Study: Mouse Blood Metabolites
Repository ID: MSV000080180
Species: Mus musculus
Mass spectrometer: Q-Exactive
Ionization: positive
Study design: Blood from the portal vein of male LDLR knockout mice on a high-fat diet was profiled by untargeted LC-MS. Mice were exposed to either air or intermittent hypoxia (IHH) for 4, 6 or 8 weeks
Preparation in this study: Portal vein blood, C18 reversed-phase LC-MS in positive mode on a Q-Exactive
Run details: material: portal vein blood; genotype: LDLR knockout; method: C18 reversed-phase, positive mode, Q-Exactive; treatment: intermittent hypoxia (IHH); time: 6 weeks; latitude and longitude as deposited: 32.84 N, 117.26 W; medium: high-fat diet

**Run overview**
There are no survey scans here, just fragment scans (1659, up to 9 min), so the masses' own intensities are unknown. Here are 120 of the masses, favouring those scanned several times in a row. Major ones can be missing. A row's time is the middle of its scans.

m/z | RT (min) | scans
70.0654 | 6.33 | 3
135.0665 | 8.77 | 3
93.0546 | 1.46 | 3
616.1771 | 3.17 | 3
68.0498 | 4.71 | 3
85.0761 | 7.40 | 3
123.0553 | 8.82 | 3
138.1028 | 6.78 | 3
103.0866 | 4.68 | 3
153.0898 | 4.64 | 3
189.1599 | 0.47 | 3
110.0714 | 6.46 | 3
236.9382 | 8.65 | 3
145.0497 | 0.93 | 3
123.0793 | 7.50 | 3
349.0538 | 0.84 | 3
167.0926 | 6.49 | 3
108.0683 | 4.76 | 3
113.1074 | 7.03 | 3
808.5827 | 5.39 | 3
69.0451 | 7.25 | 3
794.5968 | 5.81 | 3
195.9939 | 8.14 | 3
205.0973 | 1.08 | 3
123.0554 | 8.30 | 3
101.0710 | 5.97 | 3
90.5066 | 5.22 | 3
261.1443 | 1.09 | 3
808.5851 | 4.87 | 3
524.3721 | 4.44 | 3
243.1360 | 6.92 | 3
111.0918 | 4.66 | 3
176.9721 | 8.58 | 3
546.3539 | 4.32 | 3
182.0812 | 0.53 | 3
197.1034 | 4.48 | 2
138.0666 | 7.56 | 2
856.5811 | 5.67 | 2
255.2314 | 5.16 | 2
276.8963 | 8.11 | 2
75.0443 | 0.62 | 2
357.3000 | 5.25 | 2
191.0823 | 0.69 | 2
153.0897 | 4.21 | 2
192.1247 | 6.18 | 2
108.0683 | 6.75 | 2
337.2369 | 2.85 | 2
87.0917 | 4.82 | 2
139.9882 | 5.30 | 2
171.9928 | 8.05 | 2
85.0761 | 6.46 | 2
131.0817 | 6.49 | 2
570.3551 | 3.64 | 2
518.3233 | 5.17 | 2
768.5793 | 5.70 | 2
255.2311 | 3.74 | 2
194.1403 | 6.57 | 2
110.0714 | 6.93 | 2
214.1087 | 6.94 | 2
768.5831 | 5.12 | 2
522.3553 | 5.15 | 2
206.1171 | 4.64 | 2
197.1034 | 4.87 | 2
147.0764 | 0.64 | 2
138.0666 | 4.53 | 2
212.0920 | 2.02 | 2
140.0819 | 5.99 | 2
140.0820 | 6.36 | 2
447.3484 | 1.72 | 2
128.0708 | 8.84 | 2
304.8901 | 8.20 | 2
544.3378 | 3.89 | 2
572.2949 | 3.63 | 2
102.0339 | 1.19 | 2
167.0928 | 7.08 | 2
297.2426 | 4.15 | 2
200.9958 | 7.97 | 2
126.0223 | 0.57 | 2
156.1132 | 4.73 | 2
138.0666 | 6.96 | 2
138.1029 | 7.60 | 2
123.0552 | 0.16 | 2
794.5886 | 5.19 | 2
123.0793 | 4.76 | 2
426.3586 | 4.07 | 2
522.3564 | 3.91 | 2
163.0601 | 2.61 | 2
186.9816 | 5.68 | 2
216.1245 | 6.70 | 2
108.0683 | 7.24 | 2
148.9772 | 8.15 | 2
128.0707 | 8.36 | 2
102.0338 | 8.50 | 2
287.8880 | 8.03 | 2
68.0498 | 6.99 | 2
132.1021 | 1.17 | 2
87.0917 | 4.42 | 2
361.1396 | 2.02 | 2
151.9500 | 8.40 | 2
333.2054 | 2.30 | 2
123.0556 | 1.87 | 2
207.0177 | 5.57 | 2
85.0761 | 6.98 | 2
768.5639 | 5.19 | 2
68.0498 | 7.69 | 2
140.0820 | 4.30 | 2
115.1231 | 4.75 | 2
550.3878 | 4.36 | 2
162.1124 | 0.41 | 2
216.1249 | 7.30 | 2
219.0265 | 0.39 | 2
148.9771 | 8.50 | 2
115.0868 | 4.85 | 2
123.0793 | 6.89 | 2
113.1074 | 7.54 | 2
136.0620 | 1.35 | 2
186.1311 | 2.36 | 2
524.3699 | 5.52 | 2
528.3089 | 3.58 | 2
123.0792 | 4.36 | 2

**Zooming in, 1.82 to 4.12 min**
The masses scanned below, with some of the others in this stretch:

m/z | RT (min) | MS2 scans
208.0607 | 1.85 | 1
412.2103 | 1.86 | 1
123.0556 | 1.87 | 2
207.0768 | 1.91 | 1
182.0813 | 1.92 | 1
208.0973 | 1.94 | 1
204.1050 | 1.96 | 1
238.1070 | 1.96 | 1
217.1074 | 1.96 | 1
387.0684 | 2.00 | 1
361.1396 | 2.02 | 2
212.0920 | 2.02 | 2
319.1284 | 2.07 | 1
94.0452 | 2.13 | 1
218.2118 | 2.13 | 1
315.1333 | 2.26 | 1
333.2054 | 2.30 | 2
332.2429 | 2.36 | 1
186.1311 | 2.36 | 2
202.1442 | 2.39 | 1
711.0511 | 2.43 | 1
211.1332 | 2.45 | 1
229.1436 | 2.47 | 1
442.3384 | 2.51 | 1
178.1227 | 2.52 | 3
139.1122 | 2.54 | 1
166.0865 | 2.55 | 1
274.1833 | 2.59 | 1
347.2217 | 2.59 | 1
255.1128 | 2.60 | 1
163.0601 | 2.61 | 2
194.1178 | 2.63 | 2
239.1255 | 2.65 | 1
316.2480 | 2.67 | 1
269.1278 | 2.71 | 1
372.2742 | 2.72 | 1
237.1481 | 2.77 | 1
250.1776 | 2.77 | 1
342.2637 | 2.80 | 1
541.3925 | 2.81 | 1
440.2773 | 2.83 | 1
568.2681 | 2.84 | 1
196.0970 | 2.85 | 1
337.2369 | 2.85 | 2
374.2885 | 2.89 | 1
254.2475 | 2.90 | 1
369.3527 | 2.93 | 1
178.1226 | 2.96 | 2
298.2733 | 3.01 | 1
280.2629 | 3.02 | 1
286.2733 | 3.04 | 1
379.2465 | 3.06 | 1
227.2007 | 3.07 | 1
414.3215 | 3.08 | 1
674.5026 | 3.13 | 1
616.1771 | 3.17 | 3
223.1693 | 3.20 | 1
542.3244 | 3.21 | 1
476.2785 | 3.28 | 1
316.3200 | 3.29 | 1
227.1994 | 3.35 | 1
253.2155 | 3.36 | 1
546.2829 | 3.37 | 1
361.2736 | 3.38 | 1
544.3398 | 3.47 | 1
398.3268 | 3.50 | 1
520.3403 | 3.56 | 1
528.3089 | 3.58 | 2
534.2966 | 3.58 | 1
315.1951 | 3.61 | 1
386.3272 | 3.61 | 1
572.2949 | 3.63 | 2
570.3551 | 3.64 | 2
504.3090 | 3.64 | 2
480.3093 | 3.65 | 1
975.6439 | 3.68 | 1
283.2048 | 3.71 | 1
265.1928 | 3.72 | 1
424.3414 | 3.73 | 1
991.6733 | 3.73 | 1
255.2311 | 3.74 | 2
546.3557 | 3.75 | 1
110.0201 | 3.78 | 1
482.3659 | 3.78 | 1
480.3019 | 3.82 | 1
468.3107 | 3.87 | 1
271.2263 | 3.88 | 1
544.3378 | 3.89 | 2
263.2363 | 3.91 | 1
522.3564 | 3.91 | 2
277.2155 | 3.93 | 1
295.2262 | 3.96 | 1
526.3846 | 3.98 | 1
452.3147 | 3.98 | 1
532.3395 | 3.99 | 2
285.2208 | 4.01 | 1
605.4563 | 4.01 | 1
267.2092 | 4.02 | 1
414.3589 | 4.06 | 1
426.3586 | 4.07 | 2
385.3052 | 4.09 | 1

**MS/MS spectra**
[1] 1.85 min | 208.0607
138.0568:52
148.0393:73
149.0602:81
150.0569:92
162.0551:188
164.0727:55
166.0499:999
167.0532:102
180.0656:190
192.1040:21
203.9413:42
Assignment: Ion formula C10H10NO4+; adduct and structure open.

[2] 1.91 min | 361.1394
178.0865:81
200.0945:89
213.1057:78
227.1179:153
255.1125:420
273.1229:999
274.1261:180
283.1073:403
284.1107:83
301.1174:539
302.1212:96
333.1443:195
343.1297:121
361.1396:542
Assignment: Likely formula C18H20N2O6 ([M+H]+, ion C18H21N2O6+).
Structure candidates for C18H20N2O6 [M+H]+, most likely first:
  CC1=C(CCC(=O)O)C(=Cc2[nH]c(C=O)c(C)c2CCC(=O)O)NC1=O (in silico), p=9%
  Cc1c(-c2[nH]c(C=O)c(CCC(=O)O)c2C)[nH]c(C=O)c1CCC(=O)O (in silico), p=3%
  Cc1c(C=O)[nH]c(-c2[nH]c(C=O)c(C)c2CCC(=O)O)c1CCC(=O)O (in silico), p=3%
  something else, p=85%

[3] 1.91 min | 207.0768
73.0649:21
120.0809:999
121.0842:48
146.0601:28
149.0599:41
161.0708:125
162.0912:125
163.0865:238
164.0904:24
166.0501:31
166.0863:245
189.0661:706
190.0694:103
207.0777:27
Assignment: Ion formula C10H11N2O3+; adduct and structure open.

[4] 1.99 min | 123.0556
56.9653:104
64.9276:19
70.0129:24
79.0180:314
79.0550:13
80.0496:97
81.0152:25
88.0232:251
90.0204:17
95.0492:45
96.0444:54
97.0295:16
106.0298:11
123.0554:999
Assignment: Likely formula C6H6N2O ([M+H]+, ion C6H7N2O+). Likely class: Pyridines and derivatives.
Structure candidates for C6H6N2O [M+H]+, most likely first:
  Nicotinamide, NC(=O)c1cccnc1, p=36%
  something else, p=64%

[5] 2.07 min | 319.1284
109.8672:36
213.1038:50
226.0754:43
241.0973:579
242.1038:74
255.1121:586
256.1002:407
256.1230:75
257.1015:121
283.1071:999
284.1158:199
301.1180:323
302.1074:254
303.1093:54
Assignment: Likely formula C16H18N2O5 ([M+H]+, ion C16H19N2O5+).
Structure candidates for C16H18N2O5 [M+H]+, most likely first:
  C=CC1=C(C)C(=O)NC1(O)C=C1NC(=O)C(CCC(=O)O)=C1C, p=19%
  C=CC1=C(C)C(=O)NC1=CC1(O)NC(=O)C(CCC(=O)O)=C1C, p=8%
  C=CC1=C(C)C(O)(C=C2NC(=O)C(CCC(=O)O)=C2C)NC1=O, p=6%
  something else, p=67%

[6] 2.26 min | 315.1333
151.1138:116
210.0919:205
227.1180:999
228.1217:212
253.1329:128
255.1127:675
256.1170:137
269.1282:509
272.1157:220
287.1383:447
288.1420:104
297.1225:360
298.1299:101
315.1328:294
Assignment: Likely formula C17H18N2O4 ([M+H]+, ion C17H19N2O4+). Likely class: Tetrapyrroles and derivatives.
Structure candidates for C17H18N2O4 [M+H]+, most likely first:
  C=CC1=C(C)C(=O)NC1=Cc1[nH]c(C=O)c(CCC(=O)O)c1C, p=18%
  C=CC1=C(C)C(=Cc2[nH]c(C=O)c(CCC(=O)O)c2C)NC1=O, p=9%
  something else, p=73%

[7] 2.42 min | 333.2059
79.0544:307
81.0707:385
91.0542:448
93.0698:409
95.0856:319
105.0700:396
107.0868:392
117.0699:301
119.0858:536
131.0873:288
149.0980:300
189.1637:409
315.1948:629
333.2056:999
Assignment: Ion formula C20H29O4+; adduct and structure open.

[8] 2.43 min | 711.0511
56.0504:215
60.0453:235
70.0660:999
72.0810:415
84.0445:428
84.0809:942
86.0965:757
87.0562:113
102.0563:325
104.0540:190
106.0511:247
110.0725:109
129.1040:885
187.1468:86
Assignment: Small ions: 86.0965 C5H12N+, 84.0809 C5H10N+, 84.0445 C4H6NO+, 72.0810 C4H10N+, 70.0660 C4H8N+.

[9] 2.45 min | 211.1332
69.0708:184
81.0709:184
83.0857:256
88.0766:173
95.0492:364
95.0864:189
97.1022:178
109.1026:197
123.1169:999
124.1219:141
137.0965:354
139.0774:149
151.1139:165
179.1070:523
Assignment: Ion formula C12H19O3+; adduct and structure open.

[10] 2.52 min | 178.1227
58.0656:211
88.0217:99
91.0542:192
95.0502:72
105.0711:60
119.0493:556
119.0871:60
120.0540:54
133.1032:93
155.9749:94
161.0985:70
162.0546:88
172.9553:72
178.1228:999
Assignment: Likely formula C11H15NO ([M+H]+, ion C11H16NO+).

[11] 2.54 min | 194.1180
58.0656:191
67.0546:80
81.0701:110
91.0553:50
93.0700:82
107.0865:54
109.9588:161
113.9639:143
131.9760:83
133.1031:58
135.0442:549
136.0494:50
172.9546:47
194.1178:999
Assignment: Ion formula C11H16NO2+; adduct and structure open.
Structure candidates for C11H16NO2 [M]+, most likely first:
  (4-carboxyphenyl)methyl-trimethylazanium, C[N+](C)(C)Cc1ccc(C(=O)O)cc1, p=22%
  (3-carboxyphenyl)methyl-trimethylazanium, C[N+](C)(C)Cc1cccc(C(=O)O)c1, p=6%
  something else, p=72%

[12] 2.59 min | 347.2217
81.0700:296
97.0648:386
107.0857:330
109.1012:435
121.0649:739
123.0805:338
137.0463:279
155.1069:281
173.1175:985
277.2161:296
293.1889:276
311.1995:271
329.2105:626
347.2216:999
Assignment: Likely formula C21H30O4 ([M+H]+, ion C21H31O4+). Likely class: Steroids and steroid derivatives.
Structure candidates for C21H30O4 [M+H]+, most likely first:
  CC12CCC(=O)CC1=CCC1C2C(O)CC2(C)C(C(=O)CO)CCC12, p=44%
  CC12CCC(=O)C=C1CCC1(C)C3CCC(C(=O)CO)C3CC(O)C21, p=7%
  CC(=O)C1CCC2(O)C3CCC4=CC(=O)CCC4(C)C3C(O)CC12C, p=4%
  2beta,21-Dihydroxypregn-4-ene-3,20-dione, CC12CC(O)C(=O)C=C1CCC1C2CCC2(C)C(C(=O)CO)CCC12, p=4%
  something else, p=41%

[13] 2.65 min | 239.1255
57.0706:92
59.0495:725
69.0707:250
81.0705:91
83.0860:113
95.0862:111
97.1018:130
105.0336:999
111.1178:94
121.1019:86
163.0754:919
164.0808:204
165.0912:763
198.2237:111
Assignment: Small ions: 97.1018 C7H13+, 95.0862 C7H11+, 83.0860 C6H11+, 69.0707 C5H9+, 59.0495 C3H7O+.

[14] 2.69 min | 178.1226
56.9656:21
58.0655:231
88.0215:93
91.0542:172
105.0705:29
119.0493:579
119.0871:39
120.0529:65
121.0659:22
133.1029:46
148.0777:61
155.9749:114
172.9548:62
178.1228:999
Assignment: Ion formula C11H16NO+; adduct and structure open.
Structure candidates for C11H16NO [M]+, most likely first:
  (3-formylphenyl)methyl-trimethylazanium, C[N+](C)(C)Cc1cccc(C=O)c1, p=34%
  (2-formylphenyl)methyl-trimethylazanium, C[N+](C)(C)Cc1ccccc1C=O, p=27%
  trimethyl(phenacyl)azanium, C[N+](C)(C)CC(=O)c1ccccc1, p=16%
  (4-formylphenyl)methyl-trimethylazanium, C[N+](C)(C)Cc1ccc(C=O)cc1, p=4%
  something else, p=19%

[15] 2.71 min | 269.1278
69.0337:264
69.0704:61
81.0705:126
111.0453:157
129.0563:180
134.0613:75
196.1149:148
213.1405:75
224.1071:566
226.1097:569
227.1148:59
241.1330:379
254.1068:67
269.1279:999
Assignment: Likely formula C16H16N2O2 ([M+H]+, ion C16H17N2O2+).
Structure candidates for C16H16N2O2 [M+H]+, most likely first:
  CC1=CC(C)=NC1=C1C(=O)C(c2[nH]c(C)cc2C)C1=O, p=14%
  CC1=CC(=NN=C2C=C(C)C(=O)C(C)=C2)C=C(C)C1=O (in silico), p=5%
  something else, p=81%

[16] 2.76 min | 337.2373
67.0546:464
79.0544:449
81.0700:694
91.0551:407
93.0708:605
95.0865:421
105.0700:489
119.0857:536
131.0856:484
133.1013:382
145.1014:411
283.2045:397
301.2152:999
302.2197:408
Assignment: Ion formula C20H33O4+; adduct and structure open.

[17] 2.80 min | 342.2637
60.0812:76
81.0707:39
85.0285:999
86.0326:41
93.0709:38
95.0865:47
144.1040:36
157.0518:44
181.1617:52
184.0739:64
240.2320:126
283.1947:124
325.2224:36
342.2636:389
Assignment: Ion formula C19H36NO4+; adduct and structure open. Likely class: Fatty Acyls.

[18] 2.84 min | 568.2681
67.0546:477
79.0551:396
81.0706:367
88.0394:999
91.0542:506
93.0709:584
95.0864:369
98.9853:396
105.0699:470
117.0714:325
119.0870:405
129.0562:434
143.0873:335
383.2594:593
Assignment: Ion formula probably C28H43NO9P+.

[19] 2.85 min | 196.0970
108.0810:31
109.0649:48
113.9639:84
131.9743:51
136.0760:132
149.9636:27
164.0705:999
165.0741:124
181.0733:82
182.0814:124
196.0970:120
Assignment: Likely formula C10H13NO3 ([M+H]+, ion C10H14NO3+). Likely class: Benzene and substituted derivatives.

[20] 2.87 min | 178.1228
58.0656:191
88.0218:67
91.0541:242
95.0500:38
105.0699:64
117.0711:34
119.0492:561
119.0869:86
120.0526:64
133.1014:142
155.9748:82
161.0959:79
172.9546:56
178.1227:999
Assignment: Ion formula C11H16NO+; adduct and structure open.
Structure candidates for C11H16NO [M]+, most likely first:
  (3-formylphenyl)methyl-trimethylazanium, C[N+](C)(C)Cc1cccc(C=O)c1, p=8%
  (2-formylphenyl)methyl-trimethylazanium, C[N+](C)(C)Cc1ccccc1C=O, p=5%
  something else, p=87%

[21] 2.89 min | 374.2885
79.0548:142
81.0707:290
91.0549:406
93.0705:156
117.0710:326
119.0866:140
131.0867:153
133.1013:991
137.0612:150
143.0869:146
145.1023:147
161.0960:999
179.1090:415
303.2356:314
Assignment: Small ions: 133.1013 C10H13+, 117.0710 C9H9+, 93.0705 C7H9+, 91.0549 C7H7+, 81.0707 C6H9+.

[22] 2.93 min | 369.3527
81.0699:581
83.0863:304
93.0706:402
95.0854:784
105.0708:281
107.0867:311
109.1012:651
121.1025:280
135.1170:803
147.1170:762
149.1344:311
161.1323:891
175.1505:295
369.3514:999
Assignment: Ion formula C27H45+; adduct and structure open. Likely class: Steroids and steroid derivatives.

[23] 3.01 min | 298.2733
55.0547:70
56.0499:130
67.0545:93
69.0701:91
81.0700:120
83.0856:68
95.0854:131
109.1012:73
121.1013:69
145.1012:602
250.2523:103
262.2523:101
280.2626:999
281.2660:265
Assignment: Precursor loses H2O to 280.2626, 2 H2O to 262.2523. Tentatively the lipid SPB 18:2;O2 (C18H35NO2, [M+H]+).

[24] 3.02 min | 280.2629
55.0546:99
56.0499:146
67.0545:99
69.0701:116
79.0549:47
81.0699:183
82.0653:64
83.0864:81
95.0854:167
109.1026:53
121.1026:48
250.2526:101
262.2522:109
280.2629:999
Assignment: Comes out with scan 23, and together they fit one molecule, C18H35NO2, as [M+H]+ there and [M+H-H2O]+ here. The ion is then C18H34NO+.

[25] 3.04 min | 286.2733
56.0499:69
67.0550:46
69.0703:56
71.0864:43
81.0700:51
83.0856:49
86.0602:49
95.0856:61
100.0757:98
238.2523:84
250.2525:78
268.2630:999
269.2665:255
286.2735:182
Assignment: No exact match. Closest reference: 1-desoxymethylsphinganine (m17:0), CCCCCCCCCCCCCCCC(O)CN ([M+H]+ 272.2948), shifted by +13.9793 (+O -H2). 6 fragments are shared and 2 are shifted. Formula C17H35NO2, [M+H]+. Treat the relationship as a lead only.

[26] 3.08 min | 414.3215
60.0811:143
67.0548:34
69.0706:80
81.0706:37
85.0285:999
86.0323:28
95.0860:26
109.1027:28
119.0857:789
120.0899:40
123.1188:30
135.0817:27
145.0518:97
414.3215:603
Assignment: acylcarnitine; CAR 16:1;O; C23H43NO5; [M+H]+.

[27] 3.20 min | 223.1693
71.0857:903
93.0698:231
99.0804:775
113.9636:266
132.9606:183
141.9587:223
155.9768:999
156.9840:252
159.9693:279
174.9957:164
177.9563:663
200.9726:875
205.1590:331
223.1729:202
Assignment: Precursor loses H2O to 205.1590. Ion formula C14H23O2+; adduct and structure open. Much of the strong signal is not assigned to this ion.

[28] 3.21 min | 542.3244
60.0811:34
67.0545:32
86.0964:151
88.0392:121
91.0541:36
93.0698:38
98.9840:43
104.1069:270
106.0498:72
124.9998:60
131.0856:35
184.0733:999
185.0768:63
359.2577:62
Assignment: LPC 20:5, C28H48NO7P, [M+H]+; lysophosphatidylcholine by its class-specific fragments.

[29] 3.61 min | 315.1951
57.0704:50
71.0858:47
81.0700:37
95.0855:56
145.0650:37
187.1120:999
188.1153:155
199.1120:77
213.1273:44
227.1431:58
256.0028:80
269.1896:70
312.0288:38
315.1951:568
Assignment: Formula C20H26O3, ion [M+H]+. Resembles 1,4a-dimethyl-9-oxo-7-propan-2-yl-3,4,10,10a-tetrahydro-2H-phenanthrene-1-carboxylic acid (CC(C)c1ccc2c(c1)C(=O)CC1C(C)(C(=O)O)CCCC21C) but not peak for peak; possibly an isomer. Belongs to Prenol lipids.

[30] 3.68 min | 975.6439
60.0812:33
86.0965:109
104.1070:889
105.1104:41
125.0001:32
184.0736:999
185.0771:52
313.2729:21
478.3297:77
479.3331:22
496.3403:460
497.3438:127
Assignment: Small ions: 104.1070 C5H14NO+, 86.0965 C5H12N+.

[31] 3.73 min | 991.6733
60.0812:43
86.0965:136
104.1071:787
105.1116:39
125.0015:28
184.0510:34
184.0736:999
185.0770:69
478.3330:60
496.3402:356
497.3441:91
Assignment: Ion formula C48H101N2O14P2+; adduct and structure open. Likely class: Glycerophospholipids.

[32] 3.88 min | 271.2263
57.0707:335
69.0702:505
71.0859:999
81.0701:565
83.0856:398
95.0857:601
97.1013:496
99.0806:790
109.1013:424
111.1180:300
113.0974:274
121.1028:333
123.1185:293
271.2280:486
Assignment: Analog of FA 18:2;O; mass difference -26.0157, -C2H2. (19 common, 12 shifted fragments) So [M+H]+ of C16H30O3. Most simply C2H2 fewer, position undetermined. Treat the relationship as a lead only.

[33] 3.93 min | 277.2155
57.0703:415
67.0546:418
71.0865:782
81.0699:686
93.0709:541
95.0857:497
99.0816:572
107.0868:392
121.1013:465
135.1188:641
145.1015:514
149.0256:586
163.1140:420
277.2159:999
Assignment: Ion formula C18H29O2+; adduct and structure open.

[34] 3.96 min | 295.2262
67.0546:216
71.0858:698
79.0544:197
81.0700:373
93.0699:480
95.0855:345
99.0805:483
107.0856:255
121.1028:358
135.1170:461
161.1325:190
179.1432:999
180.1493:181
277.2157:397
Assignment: Precursor loses H2O to 277.2157. Tentatively the lipid FA 18:3;O (C18H30O3, [M+H]+).

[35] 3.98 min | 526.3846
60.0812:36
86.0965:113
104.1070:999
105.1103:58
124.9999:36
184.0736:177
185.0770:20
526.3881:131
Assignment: Ion formula C26H57NO7P+; adduct and structure open. Likely class: Glycerophospholipids.

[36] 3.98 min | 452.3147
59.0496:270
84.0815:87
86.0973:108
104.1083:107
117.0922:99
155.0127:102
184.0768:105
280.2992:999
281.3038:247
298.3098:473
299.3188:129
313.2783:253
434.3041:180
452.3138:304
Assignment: Precursor loses H2O to 434.3041. Tentatively the lipid LPE O-17:1 (C22H46NO6P, [M+H]+).

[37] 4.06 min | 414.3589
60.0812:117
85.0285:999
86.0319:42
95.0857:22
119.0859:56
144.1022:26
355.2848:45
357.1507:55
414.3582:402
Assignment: Level 3: CAR 17:0 | C24H47NO4 | [M+H]+. Branching and the place of the chain on the backbone are not determined.

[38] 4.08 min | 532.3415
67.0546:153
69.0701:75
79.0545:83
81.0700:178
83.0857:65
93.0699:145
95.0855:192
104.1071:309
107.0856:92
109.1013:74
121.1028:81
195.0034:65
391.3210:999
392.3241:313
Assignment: Likely formula C27H50NO7P ([M+H]+, ion C27H51NO7P+). Likely class: Glycerophospholipids.

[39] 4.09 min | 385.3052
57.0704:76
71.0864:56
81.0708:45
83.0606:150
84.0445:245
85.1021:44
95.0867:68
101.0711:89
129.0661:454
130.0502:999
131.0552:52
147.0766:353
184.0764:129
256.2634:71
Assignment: [M+H]+ of Gln-C16:0 (C21H40N2O4); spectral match. CCCCCCCCCCCCCCCC(=O)NC(CCC(N)=O)C(=O)O The spectrum does not place double bonds or branches.

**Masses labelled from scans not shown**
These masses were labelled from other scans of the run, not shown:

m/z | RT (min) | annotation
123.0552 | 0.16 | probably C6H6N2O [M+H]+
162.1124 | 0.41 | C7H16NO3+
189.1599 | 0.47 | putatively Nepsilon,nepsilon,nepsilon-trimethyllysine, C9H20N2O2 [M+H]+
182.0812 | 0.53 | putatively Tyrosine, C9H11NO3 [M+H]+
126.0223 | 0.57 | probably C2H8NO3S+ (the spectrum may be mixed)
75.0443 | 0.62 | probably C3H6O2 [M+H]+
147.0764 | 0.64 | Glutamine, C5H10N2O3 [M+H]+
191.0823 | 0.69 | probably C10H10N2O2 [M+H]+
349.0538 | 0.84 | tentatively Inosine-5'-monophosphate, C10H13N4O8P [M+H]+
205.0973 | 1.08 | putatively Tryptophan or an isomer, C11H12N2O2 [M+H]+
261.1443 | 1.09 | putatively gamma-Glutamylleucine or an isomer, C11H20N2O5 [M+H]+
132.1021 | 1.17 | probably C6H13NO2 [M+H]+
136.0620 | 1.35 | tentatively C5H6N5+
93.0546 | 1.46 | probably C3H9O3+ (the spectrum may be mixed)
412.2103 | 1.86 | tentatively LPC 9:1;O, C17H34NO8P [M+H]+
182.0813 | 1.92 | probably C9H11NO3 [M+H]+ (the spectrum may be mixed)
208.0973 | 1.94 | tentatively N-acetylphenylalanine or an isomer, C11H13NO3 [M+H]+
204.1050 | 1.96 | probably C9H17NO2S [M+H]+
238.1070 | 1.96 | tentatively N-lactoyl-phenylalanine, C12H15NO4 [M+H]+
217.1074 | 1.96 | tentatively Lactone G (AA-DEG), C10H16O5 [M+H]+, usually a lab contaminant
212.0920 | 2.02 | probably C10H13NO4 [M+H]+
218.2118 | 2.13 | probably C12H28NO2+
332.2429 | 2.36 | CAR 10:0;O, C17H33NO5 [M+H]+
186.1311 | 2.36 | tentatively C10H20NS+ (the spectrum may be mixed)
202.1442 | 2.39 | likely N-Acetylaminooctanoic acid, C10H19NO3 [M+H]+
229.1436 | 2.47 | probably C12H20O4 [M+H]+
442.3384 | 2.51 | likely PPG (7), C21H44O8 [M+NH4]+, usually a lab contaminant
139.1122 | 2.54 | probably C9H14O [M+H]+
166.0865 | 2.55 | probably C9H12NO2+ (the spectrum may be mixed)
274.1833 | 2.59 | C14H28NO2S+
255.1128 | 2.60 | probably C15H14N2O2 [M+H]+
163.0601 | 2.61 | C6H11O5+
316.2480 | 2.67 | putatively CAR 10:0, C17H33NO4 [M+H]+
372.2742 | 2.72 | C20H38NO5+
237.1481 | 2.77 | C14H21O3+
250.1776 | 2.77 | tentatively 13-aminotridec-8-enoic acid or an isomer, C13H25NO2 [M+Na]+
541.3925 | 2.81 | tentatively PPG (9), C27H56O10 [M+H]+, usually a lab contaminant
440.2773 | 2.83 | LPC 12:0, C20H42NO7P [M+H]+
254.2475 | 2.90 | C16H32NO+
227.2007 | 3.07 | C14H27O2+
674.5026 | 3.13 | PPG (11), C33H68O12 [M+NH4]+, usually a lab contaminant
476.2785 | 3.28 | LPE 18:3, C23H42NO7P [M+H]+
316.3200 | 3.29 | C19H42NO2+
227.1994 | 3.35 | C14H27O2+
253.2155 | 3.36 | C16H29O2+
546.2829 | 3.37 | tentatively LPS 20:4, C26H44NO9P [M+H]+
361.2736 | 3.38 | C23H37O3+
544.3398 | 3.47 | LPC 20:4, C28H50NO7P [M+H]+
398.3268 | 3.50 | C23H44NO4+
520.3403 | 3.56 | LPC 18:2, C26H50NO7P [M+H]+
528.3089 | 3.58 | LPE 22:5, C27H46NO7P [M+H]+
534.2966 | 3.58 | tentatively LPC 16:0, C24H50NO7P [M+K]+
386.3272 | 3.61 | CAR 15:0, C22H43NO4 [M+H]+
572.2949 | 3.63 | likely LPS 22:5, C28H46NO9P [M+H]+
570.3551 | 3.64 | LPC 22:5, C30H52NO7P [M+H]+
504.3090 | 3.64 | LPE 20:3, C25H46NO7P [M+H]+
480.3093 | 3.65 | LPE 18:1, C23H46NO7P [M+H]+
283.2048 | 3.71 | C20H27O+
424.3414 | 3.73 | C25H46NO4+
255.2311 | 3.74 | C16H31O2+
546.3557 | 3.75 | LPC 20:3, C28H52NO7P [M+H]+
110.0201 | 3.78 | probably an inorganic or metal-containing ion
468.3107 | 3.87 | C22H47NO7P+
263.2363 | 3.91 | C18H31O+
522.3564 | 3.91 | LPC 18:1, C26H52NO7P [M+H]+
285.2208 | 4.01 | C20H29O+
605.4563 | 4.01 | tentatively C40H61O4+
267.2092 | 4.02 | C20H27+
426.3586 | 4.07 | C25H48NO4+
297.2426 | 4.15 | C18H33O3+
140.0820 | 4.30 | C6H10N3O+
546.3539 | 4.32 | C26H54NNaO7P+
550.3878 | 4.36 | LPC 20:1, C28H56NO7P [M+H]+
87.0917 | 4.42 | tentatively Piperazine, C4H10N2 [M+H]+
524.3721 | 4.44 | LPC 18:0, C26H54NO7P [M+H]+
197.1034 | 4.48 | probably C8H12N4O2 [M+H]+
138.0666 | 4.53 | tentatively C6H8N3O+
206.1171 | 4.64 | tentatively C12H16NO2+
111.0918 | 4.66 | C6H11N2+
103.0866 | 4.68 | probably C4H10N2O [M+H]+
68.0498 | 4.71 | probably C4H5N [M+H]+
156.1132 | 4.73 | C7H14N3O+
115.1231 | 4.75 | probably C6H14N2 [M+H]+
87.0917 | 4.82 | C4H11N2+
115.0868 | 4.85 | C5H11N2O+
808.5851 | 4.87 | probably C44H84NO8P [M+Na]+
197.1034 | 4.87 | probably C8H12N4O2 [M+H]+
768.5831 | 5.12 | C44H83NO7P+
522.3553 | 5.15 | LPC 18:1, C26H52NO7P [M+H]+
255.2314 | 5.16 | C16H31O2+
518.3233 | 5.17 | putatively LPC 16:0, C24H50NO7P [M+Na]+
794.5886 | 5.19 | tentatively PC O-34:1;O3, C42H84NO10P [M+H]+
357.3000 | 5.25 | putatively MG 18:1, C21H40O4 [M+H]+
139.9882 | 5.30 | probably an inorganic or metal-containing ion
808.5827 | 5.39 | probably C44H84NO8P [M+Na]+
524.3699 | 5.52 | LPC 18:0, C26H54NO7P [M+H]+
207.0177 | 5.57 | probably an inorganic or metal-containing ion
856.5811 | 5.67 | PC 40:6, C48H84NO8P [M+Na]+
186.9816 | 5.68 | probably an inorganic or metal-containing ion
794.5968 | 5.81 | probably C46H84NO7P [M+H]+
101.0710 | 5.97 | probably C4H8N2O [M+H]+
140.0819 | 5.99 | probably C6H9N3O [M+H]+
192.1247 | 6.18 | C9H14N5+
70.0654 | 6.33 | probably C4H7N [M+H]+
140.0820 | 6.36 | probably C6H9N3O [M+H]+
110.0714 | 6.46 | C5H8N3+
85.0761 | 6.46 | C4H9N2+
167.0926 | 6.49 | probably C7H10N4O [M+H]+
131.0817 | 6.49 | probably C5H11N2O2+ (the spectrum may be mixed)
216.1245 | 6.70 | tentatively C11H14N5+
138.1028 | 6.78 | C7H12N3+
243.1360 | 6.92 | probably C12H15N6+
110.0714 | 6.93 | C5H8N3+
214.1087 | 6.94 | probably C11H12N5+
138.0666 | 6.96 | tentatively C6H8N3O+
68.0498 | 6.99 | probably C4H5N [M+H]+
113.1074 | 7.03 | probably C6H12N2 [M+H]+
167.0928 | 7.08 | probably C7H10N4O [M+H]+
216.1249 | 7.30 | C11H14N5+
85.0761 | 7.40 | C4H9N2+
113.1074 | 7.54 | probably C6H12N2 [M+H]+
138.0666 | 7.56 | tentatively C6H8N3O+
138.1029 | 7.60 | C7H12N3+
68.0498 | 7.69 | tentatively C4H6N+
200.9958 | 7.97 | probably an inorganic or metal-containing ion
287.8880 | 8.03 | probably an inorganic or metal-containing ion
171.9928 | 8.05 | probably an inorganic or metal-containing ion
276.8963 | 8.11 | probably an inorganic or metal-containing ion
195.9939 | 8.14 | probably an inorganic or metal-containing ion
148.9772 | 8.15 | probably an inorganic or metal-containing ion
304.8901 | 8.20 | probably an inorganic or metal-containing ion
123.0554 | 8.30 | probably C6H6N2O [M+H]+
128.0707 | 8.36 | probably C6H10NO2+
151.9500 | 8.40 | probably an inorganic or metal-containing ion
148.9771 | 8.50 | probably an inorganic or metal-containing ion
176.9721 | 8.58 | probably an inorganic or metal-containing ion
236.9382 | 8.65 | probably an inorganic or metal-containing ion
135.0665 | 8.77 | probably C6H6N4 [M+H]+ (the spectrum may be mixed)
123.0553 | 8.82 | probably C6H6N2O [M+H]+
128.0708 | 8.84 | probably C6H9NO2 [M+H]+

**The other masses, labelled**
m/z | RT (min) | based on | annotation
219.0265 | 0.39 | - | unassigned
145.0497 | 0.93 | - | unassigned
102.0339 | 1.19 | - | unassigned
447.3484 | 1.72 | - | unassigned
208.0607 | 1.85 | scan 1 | C10H10NO4+
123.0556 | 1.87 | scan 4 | probably C6H6N2O [M+H]+
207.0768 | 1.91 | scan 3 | C10H11N2O3+
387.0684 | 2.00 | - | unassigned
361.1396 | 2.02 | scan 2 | probably C18H20N2O6 [M+H]+
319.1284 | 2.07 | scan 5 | probably C16H18N2O5 [M+H]+
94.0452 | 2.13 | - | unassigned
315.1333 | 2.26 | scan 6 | probably C17H18N2O4 [M+H]+
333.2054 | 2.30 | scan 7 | C20H29O4+
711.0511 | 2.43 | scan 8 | unassigned
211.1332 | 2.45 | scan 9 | C12H19O3+
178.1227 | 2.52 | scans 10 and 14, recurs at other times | probably C11H15NO [M+H]+ (perhaps background, or a peak's tail)
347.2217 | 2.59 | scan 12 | probably C21H30O4 [M+H]+
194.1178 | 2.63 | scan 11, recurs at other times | C11H16NO2+ (perhaps background, or a peak's tail)
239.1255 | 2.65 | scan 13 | unassigned
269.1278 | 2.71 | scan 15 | probably C16H16N2O2 [M+H]+
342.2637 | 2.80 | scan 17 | C19H36NO4+
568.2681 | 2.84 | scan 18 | tentatively C28H43NO9P+
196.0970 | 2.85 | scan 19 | probably C10H13NO3 [M+H]+
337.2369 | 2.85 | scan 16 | C20H33O4+
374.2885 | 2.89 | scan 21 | unassigned
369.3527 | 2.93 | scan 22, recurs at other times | C27H45+ (perhaps background, or a peak's tail)
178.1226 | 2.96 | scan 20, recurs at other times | C11H16NO+ (perhaps background, or a peak's tail)
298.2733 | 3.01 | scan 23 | tentatively SPB 18:2;O2, C18H35NO2 [M+H]+
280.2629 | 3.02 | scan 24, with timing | probably [M+H-H2O]+ of the molecule that gives 298.2733 (tentatively SPB 18:2;O2)
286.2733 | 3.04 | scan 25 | probably C17H35NO2 [M+H]+
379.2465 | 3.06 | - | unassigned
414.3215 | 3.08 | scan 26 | CAR 16:1;O, C23H43NO5 [M+H]+
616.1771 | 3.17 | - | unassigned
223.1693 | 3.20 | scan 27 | probably C14H23O2+ (the spectrum may be mixed)
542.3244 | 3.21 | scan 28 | LPC 20:5, C28H48NO7P [M+H]+
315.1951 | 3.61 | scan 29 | tentatively 1,4a-dimethyl-9-oxo-7-propan-2-yl-3,4,10,10a-tetrahydro-2H-phenanthrene-1-carboxylic acid or an isomer, C20H26O3 [M+H]+
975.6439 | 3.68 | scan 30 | unassigned
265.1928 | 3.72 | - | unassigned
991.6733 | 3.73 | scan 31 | C48H101N2O14P2+
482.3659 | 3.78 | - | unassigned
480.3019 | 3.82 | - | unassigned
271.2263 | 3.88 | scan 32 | probably C16H30O3 [M+H]+
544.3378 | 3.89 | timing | probably [M+Na]+ of the molecule that gives 522.3564 (LPC 18:1)
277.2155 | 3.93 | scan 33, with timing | probably [M+H-H2O]+ of the molecule that gives 295.2262 (tentatively FA 18:3;O)
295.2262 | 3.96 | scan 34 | tentatively FA 18:3;O, C18H30O3 [M+H]+
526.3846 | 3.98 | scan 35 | C26H57NO7P+
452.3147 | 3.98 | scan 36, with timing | tentatively LPE O-17:1, C22H46NO6P [M+H]+, though it may just be [M+K]+ of the molecule that gives 414.3589 (CAR 17:0)
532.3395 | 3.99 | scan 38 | probably C27H50NO7P [M+H]+
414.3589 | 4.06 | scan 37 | CAR 17:0, C24H47NO4 [M+H]+
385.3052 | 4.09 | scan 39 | putatively Gln-C16:0 or an isomer, C21H40N2O4 [M+H]+
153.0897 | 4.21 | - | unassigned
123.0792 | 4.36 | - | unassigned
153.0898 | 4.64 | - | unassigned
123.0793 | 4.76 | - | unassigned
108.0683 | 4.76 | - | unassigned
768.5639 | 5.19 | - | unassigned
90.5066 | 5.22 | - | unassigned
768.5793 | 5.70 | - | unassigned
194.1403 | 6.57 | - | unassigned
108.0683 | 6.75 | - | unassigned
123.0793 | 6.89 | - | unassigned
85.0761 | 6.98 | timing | probably [M+NH4]+ of the molecule that gives 68.0498 (C4H5N)
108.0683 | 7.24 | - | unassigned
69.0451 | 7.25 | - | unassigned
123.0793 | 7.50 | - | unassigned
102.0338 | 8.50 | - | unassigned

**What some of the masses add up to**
- At 3.01 min, 2 masses probably come from one molecule, tentatively SPB 18:2;O2 (C18H35NO2): 298.2733 [M+H]+ and 280.2629 [M+H-H2O]+.
- At 3.91 min, 2 masses probably come from one molecule, LPC 18:1 (C26H52NO7P): 522.3564 [M+H]+ and 544.3378 [M+Na]+.
- At 3.96 min, 2 masses probably come from one molecule, tentatively FA 18:3;O (C18H30O3): 295.2262 [M+H]+ and 277.2155 [M+H-H2O]+.
- At 6.99 min, 2 masses probably come from one molecule, C4H5N: 68.0498 [M+H]+ and 85.0761 [M+NH4]+.